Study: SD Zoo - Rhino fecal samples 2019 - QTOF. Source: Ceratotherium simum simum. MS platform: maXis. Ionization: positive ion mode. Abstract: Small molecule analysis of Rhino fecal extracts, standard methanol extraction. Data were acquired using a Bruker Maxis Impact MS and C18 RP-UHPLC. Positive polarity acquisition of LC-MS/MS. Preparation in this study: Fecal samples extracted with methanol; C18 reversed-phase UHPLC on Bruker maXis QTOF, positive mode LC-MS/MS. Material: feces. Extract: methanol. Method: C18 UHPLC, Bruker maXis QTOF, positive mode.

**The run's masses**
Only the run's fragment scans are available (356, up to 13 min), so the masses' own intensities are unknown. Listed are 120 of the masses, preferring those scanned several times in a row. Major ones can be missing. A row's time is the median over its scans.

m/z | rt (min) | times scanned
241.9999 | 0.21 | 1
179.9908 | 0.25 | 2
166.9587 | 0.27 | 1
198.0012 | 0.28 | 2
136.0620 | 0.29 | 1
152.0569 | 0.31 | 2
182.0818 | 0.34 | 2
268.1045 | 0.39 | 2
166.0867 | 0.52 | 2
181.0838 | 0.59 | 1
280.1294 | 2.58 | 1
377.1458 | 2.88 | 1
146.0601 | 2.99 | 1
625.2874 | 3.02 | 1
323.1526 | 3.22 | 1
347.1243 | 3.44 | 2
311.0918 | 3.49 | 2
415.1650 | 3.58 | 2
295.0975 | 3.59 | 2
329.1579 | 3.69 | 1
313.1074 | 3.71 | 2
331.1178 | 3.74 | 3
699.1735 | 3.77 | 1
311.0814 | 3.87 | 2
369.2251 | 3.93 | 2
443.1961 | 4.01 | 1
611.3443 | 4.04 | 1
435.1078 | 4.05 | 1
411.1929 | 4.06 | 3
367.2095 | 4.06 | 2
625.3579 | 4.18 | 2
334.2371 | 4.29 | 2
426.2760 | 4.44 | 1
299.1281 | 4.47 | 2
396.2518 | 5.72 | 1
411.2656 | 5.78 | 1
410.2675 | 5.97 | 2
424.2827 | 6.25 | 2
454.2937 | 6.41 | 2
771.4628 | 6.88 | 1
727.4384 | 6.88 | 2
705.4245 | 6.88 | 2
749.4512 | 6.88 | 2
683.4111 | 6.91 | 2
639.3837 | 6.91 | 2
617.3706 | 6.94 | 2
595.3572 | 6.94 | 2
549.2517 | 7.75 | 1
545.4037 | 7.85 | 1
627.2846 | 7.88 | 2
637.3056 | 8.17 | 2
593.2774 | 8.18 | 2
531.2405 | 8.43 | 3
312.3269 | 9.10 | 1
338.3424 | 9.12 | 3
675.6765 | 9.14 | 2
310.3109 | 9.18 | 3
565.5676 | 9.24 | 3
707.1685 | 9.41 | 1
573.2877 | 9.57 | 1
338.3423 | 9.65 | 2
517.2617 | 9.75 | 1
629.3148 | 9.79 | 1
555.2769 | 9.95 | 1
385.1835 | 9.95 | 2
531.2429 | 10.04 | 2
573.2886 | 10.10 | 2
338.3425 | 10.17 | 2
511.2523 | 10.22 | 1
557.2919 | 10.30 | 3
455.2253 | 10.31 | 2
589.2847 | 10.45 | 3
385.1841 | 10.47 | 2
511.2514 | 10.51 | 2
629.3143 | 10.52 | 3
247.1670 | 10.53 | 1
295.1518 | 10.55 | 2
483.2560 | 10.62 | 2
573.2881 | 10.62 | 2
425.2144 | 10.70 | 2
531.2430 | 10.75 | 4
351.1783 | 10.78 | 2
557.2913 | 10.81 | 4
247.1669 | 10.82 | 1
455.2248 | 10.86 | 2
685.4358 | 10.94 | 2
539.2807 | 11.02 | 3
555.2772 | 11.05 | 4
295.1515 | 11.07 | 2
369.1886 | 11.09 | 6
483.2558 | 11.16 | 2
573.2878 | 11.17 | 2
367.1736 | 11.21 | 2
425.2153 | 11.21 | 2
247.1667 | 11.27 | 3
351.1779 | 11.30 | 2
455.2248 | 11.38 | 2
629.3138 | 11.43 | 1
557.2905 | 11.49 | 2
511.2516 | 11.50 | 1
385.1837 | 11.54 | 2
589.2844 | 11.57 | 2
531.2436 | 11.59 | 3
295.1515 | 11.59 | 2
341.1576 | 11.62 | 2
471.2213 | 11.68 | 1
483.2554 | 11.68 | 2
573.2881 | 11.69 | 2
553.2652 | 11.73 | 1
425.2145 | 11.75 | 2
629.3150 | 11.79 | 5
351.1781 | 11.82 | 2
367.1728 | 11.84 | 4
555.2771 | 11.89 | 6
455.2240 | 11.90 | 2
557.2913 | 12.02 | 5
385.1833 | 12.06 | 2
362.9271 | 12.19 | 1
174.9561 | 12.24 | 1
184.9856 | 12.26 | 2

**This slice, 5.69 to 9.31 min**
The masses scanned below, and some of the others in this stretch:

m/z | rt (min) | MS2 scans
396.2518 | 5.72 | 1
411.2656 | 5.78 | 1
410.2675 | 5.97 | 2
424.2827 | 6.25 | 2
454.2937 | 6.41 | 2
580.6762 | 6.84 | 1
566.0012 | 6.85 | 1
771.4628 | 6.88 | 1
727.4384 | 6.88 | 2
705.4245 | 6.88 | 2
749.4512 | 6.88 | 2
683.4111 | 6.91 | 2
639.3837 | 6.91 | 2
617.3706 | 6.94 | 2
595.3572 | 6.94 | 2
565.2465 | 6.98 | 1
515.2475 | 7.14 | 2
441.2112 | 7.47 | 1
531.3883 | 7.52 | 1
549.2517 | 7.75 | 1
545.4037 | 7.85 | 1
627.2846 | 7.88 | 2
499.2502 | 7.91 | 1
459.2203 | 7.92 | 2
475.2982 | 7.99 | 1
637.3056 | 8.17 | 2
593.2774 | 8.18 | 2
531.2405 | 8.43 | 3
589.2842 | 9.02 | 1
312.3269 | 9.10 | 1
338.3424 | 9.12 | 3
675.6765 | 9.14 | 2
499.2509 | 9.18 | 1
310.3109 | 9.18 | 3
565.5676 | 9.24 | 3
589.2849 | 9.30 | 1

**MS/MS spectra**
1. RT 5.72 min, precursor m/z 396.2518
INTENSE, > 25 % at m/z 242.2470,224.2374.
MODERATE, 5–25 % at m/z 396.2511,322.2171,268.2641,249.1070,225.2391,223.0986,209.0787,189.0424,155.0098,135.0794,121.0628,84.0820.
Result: Likely formula C18H38NO6P ([M+H]+, ion C18H39NO6P+).
Peak formulas, by exact mass:
- 396.2511 = precursor
- 268.2641 = C17H34NO+ loss of CH5O5P
- 242.2470 = C15H32NO+ loss of C3H7O5P
- 224.2374 = C15H30N+ loss of C3H9O6P
- 155.0098 = C3H8O5P+
- 135.0794 = C9H11O+
- 84.0820 = C5H10N+

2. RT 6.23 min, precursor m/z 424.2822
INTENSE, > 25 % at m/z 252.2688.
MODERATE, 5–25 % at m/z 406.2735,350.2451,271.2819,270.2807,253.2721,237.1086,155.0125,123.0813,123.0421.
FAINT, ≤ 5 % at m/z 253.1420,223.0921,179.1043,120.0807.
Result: Likely formula C20H42NO6P ([M+H]+, ion C20H43NO6P+).
Peak formulas, by exact mass:
- 406.2735 = C20H41NO5P+ loss of H2O
- 350.2451 = C17H37NO4P+ loss of C3H6O2
- 270.2807 = C17H36NO+ loss of C3H7O5P
- 252.2688 = C17H34N+ loss of C3H9O6P
- 123.0813 = C8H11O+

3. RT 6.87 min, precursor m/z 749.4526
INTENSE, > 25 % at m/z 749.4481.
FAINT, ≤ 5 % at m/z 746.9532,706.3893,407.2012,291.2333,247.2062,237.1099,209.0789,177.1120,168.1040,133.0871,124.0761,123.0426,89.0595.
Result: [M+H-H2O]+ of C34H70O18; a weak lead is HO-PEG17-OH, OCCOCCOCCOCCOCCOCCOCCOCCOCCOCCOCCOCCOCCOCCOCCOCCOCCO or something close to it.
Ranked candidates:
- HO-PEG17-OH, OCCOCCOCCOCCOCCOCCOCCOCCOCCOCCOCCOCCOCCOCCOCCOCCOCCO as [M+H-H2O]+ (0.34)
- C1COCCOCCOCCOCCOCCOCCOCCOCCOCCOCCOCCOCCOCCOCCOCCOCCO1 as [M+H]+ (0.04)
- not listed (0.62)
Peak formulas, by exact mass:
- 749.4481 = precursor
- 407.2012 = C29H27O2+
- 291.2333 = C19H31O2+
- 247.2062 = C17H27O+
- 177.1120 = C8H17O4+
- 133.0871 = C6H13O3+
- 89.0595 = C4H9O2+

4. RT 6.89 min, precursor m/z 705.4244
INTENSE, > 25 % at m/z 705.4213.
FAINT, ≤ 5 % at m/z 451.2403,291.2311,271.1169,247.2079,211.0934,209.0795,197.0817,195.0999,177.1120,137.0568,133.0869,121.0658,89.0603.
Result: Best ion formula, uncertain: C32H65O16+. This scan alone may not settle the call.

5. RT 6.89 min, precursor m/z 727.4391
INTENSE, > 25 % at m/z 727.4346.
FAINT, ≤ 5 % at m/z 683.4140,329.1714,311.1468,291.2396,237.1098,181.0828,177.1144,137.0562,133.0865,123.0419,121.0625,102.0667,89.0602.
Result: Small ions: 89.0602 C4H9O2+. Often a marker: 89.0602 (polyethylene glycol unit); isomers are possible.

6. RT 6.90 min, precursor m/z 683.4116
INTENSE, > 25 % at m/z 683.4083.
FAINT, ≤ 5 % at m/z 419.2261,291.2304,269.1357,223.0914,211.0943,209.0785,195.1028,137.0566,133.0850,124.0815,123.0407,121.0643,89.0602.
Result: Small ions: 89.0602 C4H9O2+. Often a marker: 89.0602 (polyethylene glycol unit); isomers are possible.

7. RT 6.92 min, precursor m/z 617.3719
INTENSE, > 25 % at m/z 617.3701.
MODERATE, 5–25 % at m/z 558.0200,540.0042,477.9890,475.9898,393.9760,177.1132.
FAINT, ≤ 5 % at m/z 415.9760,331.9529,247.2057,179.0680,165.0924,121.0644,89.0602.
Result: Small ions: 165.0924 C10H13O2+, 89.0602 C4H9O2+. Often a marker: 89.0602 (polyethylene glycol unit); isomers are possible.

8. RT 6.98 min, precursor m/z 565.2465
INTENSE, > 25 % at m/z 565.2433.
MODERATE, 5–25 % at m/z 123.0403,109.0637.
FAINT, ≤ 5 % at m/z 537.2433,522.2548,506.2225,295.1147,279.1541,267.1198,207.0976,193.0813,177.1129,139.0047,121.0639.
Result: Likely formula C33H32N4O5 ([M+H]+, ion C33H33N4O5+). This scan alone may not settle the call.
Ranked candidates for C33H32N4O5 [M+H]+:
- C=CC1=C(C)c2nc1cc1[nH]c(cc3nc(cc4[nH]c([o+]2)c(C=C)c4C)C(C)=C3CCC(=O)O)c(CCC(=O)[O-])c1C (0.16)
- C=Cc1c(C)c2cc3nc(c4c5nc(cc6[nH]c(cc1[nH]2)c(C)c6CC)C(C)=C5C(=O)OC(=O)C4)C(CCC(=O)O)C3 (0.03)
- not listed (0.81)
Peak formulas, by exact mass:
- 565.2433 = precursor
- 207.0976 = C7H15N2O5+

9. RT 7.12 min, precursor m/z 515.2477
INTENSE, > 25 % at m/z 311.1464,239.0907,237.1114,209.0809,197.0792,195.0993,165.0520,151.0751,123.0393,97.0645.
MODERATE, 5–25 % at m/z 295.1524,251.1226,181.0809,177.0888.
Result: Likely formula C23H40O11 ([M+Na]+, ion C23H40NaO11+). This scan alone may not settle the call.
Peak formulas, by exact mass:
- 177.0888 = C9H14NaO2+
- 151.0751 = C9H11O2+
- 97.0645 = C6H9O+

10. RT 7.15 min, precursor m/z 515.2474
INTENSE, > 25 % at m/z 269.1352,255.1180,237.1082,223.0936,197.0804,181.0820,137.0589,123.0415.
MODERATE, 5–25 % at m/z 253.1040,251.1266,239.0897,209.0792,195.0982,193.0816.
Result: Likely formula C23H40O11 ([M+Na]+, ion C23H40NaO11+). This scan alone may not settle the call.
Peak formulas, by exact mass:
- 269.1352 = C12H22NaO5+
- 253.1040 = C11H18NaO5+
- 223.0936 = C10H16NaO4+

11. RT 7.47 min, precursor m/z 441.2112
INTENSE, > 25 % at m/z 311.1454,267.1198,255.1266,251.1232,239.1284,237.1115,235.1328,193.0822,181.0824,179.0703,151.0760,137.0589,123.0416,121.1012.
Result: Best ion formula, uncertain: C22H33O9+. Some main peaks are unassigned, so the spectrum may be mixed.

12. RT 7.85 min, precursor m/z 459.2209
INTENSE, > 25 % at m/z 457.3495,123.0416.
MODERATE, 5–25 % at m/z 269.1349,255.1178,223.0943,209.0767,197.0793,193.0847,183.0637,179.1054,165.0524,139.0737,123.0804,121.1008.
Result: Reads as magnesium adduct ion (MgC16H38N3O8Cl+). This scan alone may not settle the call.

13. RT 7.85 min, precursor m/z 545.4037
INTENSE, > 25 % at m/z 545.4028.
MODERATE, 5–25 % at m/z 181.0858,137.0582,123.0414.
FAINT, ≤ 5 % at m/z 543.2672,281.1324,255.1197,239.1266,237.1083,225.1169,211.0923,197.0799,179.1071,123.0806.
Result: Best ion formula, uncertain: C30H57O8+.

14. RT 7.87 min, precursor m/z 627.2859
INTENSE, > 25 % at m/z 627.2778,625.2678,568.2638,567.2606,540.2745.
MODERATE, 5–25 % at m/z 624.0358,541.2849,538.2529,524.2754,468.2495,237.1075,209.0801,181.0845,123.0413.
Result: Best ion formula, uncertain: C35H39N4O7+. This scan alone may not settle the call.
Ranked candidates for C35H38N4O7 [M+H]+:
- CCC1c2cc3[nH]c4c(c3C)C(=O)C(O)(C(=O)OC)c4c3nc(cc4[nH]c(cc(n2)C1C)c(C(C)=O)c4C)C(C)C3CCC(=O)O (0.25)
- not listed (0.75)
Peak formulas, by exact mass:
- 627.2778 = precursor
- 567.2606 = C33H35N4O5+ loss of C2H4O2
- 541.2849 = C32H37N4O4+ loss of C3H2O3
- 538.2529 = C29H36N3O7+ loss of C6H3N
- 468.2495 = C26H34N3O5+ loss of C9H5NO2

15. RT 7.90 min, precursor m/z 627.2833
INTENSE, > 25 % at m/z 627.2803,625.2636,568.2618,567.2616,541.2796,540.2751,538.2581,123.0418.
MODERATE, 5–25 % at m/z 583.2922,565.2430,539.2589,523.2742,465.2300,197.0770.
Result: Best ion formula, uncertain: C35H39N4O7+. This scan alone may not settle the call.
Ranked candidates for C35H38N4O7 [M+H]+:
- CCC1c2cc3[nH]c4c(c3C)C(=O)C(O)(C(=O)OC)c4c3nc(cc4[nH]c(cc(n2)C1C)c(C(C)=O)c4C)C(C)C3CCC(=O)O (0.25)
- not listed (0.75)
Peak formulas, by exact mass:
- 627.2803 = precursor
- 583.2922 = C34H39N4O5+ loss of CO2
- 567.2616 = C33H35N4O5+ loss of C2H4O2
- 565.2430 = C33H33N4O5+ loss of C2H6O2
- 540.2751 = C34H38NO5+ loss of CHN3O2
- 523.2742 = C32H35N4O3+ loss of C3H4O4
- 465.2300 = C29H29N4O2+ loss of C6H10O5

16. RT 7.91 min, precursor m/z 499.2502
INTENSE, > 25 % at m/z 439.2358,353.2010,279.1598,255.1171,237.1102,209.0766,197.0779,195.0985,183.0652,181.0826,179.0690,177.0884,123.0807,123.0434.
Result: No annotation.

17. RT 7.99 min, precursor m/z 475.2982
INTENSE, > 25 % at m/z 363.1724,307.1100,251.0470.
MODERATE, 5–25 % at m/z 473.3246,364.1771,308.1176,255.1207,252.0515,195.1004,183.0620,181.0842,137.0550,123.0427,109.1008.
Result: Likely formula C28H43O4P ([M+H]+, ion C28H44O4P+).
Peak formulas, by exact mass:
- 363.1724 = C20H28O4P+ loss of C8H16
- 307.1100 = C16H20O4P+ loss of C12H24
- 251.0470 = C12H12O4P+
- 109.1008 = C8H13+

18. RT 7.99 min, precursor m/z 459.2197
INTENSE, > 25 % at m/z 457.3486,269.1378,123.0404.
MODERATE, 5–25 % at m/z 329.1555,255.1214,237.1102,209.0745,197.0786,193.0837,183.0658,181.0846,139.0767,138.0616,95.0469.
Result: Reads as magnesium adduct ion (MgC16H38N3O8Cl+).

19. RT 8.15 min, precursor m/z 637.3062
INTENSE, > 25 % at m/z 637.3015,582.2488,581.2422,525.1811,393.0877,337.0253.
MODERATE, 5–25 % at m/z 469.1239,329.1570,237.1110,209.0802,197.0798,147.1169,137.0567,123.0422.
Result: Best ion formula, uncertain: C33H51O8P2+.
Ranked candidates for C33H50O8P2 [M+H]+:
- CC(C)(C)c1ccc(OP2(=O)OCC3(CO2)COP(=O)(Oc2ccc(C(C)(C)C)cc2C(C)(C)C)OC3)c(C(C)(C)C)c1 (0.47)
- not listed (0.53)
Peak formulas, by exact mass:
- 637.3015 = precursor
- 581.2422 = C29H43O8P2+ loss of C4H8
- 525.1811 = C25H35O8P2+ loss of C8H16
- 393.0877 = C15H23O8P2+
- 147.1169 = C11H15+

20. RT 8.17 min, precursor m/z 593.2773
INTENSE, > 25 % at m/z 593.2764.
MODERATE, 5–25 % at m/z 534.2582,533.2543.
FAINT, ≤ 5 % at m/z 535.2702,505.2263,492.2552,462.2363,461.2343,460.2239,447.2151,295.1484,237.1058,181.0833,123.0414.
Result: Best ion formula, uncertain: C35H37N4O5+.
Peak formulas, by exact mass:
- 593.2764 = precursor
- 535.2702 = C33H35N4O3+ loss of C2H2O2
- 533.2543 = C33H33N4O3+ loss of C2H4O2
- 505.2263 = C31H29N4O3+ loss of C4H8O2
- 492.2552 = C33H34NO3+ loss of C2H3N3O2
- 462.2363 = C27H32N3O4+ loss of C8H5NO
- 461.2343 = C30H29N4O+ loss of C5H8O4

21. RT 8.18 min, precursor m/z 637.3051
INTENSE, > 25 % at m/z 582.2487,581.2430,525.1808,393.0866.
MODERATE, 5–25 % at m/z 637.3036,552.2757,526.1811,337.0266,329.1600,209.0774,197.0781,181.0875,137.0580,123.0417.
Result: Mass differences fit C4H8 to 581.2430. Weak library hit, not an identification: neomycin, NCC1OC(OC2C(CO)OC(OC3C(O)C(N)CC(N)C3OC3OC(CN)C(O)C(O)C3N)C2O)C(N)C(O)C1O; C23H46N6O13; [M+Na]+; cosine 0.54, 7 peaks.

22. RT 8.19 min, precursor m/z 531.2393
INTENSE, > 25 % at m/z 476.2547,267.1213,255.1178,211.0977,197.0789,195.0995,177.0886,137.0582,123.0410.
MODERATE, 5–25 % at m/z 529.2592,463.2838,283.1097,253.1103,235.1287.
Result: Best ion formula, uncertain: C25H39O12+. This scan alone may not settle the call. Some main peaks are unassigned, so the spectrum may be mixed.

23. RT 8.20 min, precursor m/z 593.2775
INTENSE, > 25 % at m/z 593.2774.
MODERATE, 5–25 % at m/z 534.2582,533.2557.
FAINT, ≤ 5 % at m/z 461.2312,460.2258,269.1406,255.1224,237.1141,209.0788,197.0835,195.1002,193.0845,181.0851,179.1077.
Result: Best ion formula, uncertain: C32H42NaO9+. This scan alone may not settle the call.
Peak formulas, by exact mass:
- 593.2774 = precursor
- 533.2557 = C32H37O7+
- 269.1406 = C14H21O5+
- 179.1077 = C11H15O2+

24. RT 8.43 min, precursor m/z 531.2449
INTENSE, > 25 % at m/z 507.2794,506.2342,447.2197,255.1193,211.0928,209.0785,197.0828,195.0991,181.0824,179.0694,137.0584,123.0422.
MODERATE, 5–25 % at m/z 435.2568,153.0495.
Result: Best ion formula, uncertain: C25H39O12+. This scan alone may not settle the call. Some main peaks are unassigned, so the spectrum may be mixed.

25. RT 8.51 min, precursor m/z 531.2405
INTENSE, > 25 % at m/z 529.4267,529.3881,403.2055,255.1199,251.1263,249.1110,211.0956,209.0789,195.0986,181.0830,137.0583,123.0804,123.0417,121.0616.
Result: Best ion formula, uncertain: C25H39O12+. This scan alone may not settle the call. Some main peaks are unassigned, so the spectrum may be mixed.

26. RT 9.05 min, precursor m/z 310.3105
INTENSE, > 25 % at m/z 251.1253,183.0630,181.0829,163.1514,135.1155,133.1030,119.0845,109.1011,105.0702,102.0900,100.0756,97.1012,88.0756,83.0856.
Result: Best ion formula, uncertain: C20H40NO+. This scan alone may not settle the call.

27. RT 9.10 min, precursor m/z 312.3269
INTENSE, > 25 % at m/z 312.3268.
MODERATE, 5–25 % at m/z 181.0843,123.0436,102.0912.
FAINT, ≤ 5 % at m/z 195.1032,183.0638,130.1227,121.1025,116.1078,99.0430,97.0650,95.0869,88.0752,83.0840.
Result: Ion formula C20H42NO+; adduct and structure open. This scan alone may not settle the call.

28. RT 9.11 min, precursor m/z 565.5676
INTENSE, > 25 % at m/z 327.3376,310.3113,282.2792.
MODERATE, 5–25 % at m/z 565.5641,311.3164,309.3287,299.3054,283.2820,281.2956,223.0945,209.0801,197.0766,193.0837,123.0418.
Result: [M+H]+ of C36H72N2O2; probably N-[2-(hexadecanoylamino)ethyl]octadecanamide, CCCCCCCCCCCCCCCCCC(=O)NCCNC(=O)CCCCCCCCCCCCCCC or a near isomer.
Peak formulas, by exact mass:
- 565.5641 = precursor
- 327.3376 = C20H43N2O+
- 310.3113 = C20H40NO+
- 309.3287 = C20H41N2+
- 299.3054 = C18H39N2O+
- 282.2792 = C18H36NO+
- 281.2956 = C18H37N2+

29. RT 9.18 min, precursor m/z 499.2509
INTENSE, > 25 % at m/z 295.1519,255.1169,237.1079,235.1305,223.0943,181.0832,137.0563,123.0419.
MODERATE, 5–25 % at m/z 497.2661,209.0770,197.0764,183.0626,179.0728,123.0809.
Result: No annotation.

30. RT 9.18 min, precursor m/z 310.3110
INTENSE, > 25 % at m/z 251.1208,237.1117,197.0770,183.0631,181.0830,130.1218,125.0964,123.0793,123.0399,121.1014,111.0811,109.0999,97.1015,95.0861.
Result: Best ion formula, uncertain: C20H40NO+. Possibly formed in the source.

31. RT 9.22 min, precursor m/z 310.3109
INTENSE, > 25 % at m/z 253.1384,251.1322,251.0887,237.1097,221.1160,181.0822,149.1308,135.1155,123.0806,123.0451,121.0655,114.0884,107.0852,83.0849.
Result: Best ion formula, uncertain: C20H40NO+. Possibly formed in the source. Some main peaks are unassigned, so the spectrum may be mixed.

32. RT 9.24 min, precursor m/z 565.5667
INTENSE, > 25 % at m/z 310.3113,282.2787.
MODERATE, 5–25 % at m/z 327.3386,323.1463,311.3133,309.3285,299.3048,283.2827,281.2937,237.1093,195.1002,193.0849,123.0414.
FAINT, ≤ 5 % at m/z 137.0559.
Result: Likely formula C36H72N2O2 ([M+H]+, ion C36H73N2O2+).
Ranked candidates for C36H72N2O2 [M+H]+:
- N-[2-(hexadecanoylamino)ethyl]octadecanamide, CCCCCCCCCCCCCCCCCC(=O)NCCNC(=O)CCCCCCCCCCCCCCC (0.32)
- N-[4-(hexadecanoylamino)butyl]hexadecanamide, CCCCCCCCCCCCCCCC(=O)NCCCCNC(=O)CCCCCCCCCCCCCCC (0.11)
- not listed (0.57)
Peak formulas, by exact mass:
- 327.3386 = C20H43N2O+
- 310.3113 = C20H40NO+
- 309.3285 = C20H41N2+
- 299.3048 = C18H39N2O+
- 282.2787 = C18H36NO+
- 281.2937 = C18H37N2+

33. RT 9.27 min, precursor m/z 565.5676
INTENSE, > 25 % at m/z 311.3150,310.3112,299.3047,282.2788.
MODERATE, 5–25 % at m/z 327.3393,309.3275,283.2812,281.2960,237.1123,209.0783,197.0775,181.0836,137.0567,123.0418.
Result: [M+H]+ of C36H72N2O2; probably N-[2-(hexadecanoylamino)ethyl]octadecanamide, CCCCCCCCCCCCCCCCCC(=O)NCCNC(=O)CCCCCCCCCCCCCCC or a near isomer.
Peak formulas, by exact mass:
- 327.3393 = C20H43N2O+
- 310.3112 = C20H40NO+
- 309.3275 = C20H41N2+
- 299.3047 = C18H39N2O+
- 282.2788 = C18H36NO+
- 281.2960 = C18H37N2+

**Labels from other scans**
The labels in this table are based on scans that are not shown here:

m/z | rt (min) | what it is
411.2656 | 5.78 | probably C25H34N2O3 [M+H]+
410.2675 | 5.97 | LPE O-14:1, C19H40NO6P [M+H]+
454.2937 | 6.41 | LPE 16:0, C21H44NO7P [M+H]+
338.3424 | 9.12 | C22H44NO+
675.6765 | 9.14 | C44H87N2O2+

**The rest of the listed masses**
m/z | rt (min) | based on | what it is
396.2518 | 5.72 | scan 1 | probably C18H38NO6P [M+H]+
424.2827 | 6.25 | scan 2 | probably C20H42NO6P [M+H]+
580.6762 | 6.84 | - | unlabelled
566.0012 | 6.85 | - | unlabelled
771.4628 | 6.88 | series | probably a PEG-type polymer or detergent, in a series 44.026 Da apart in neutral mass
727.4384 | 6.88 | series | probably a PEG-type polymer or detergent, in a series 44.026 Da apart in neutral mass
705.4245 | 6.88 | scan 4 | tentatively C32H65O16+, in a PEG-type series, so probably a contaminant
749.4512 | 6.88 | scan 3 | tentatively HO-PEG17-OH or an isomer, C34H70O18 [M+H-H2O]+, usually a lab contaminant
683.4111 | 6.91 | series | probably a PEG-type polymer or detergent, in a series 44.026 Da apart in neutral mass
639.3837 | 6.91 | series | probably a PEG-type polymer or detergent, in a series 44.026 Da apart in neutral mass
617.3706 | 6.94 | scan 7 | unlabelled
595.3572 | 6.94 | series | probably a PEG-type polymer or detergent, in a series 44.026 Da apart in neutral mass
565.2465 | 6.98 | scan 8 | probably C33H32N4O5 [M+H]+
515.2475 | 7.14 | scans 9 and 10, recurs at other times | probably C23H40O11 [M+Na]+ (perhaps background, or a peak's tail)
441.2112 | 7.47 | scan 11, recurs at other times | tentatively C22H33O9+ (the spectrum may be mixed) (perhaps background, or a peak's tail)
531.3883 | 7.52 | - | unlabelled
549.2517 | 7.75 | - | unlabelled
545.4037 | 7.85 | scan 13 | tentatively C30H57O8+
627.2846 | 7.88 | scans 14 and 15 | tentatively C35H39N4O7+
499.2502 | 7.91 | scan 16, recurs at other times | unlabelled (perhaps background, or a peak's tail)
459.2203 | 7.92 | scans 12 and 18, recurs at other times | probably a magnesium adduct ion (perhaps background, or a peak's tail)
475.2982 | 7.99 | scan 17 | probably C28H43O4P [M+H]+
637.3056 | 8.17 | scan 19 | tentatively C33H51O8P2+
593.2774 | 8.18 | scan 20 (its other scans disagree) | tentatively C35H37N4O5+
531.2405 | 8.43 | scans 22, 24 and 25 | tentatively C25H39O12+ (the spectrum may be mixed)
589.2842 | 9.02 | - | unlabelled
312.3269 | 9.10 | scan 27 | probably C20H42NO+
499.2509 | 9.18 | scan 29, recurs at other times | unlabelled (perhaps background, or a peak's tail)
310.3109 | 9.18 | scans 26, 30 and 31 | tentatively C20H40NO+
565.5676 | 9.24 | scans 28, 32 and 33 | likely N-[2-(hexadecanoylamino)ethyl]octadecanamide or an isomer, C36H72N2O2 [M+H]+, usually a lab contaminant
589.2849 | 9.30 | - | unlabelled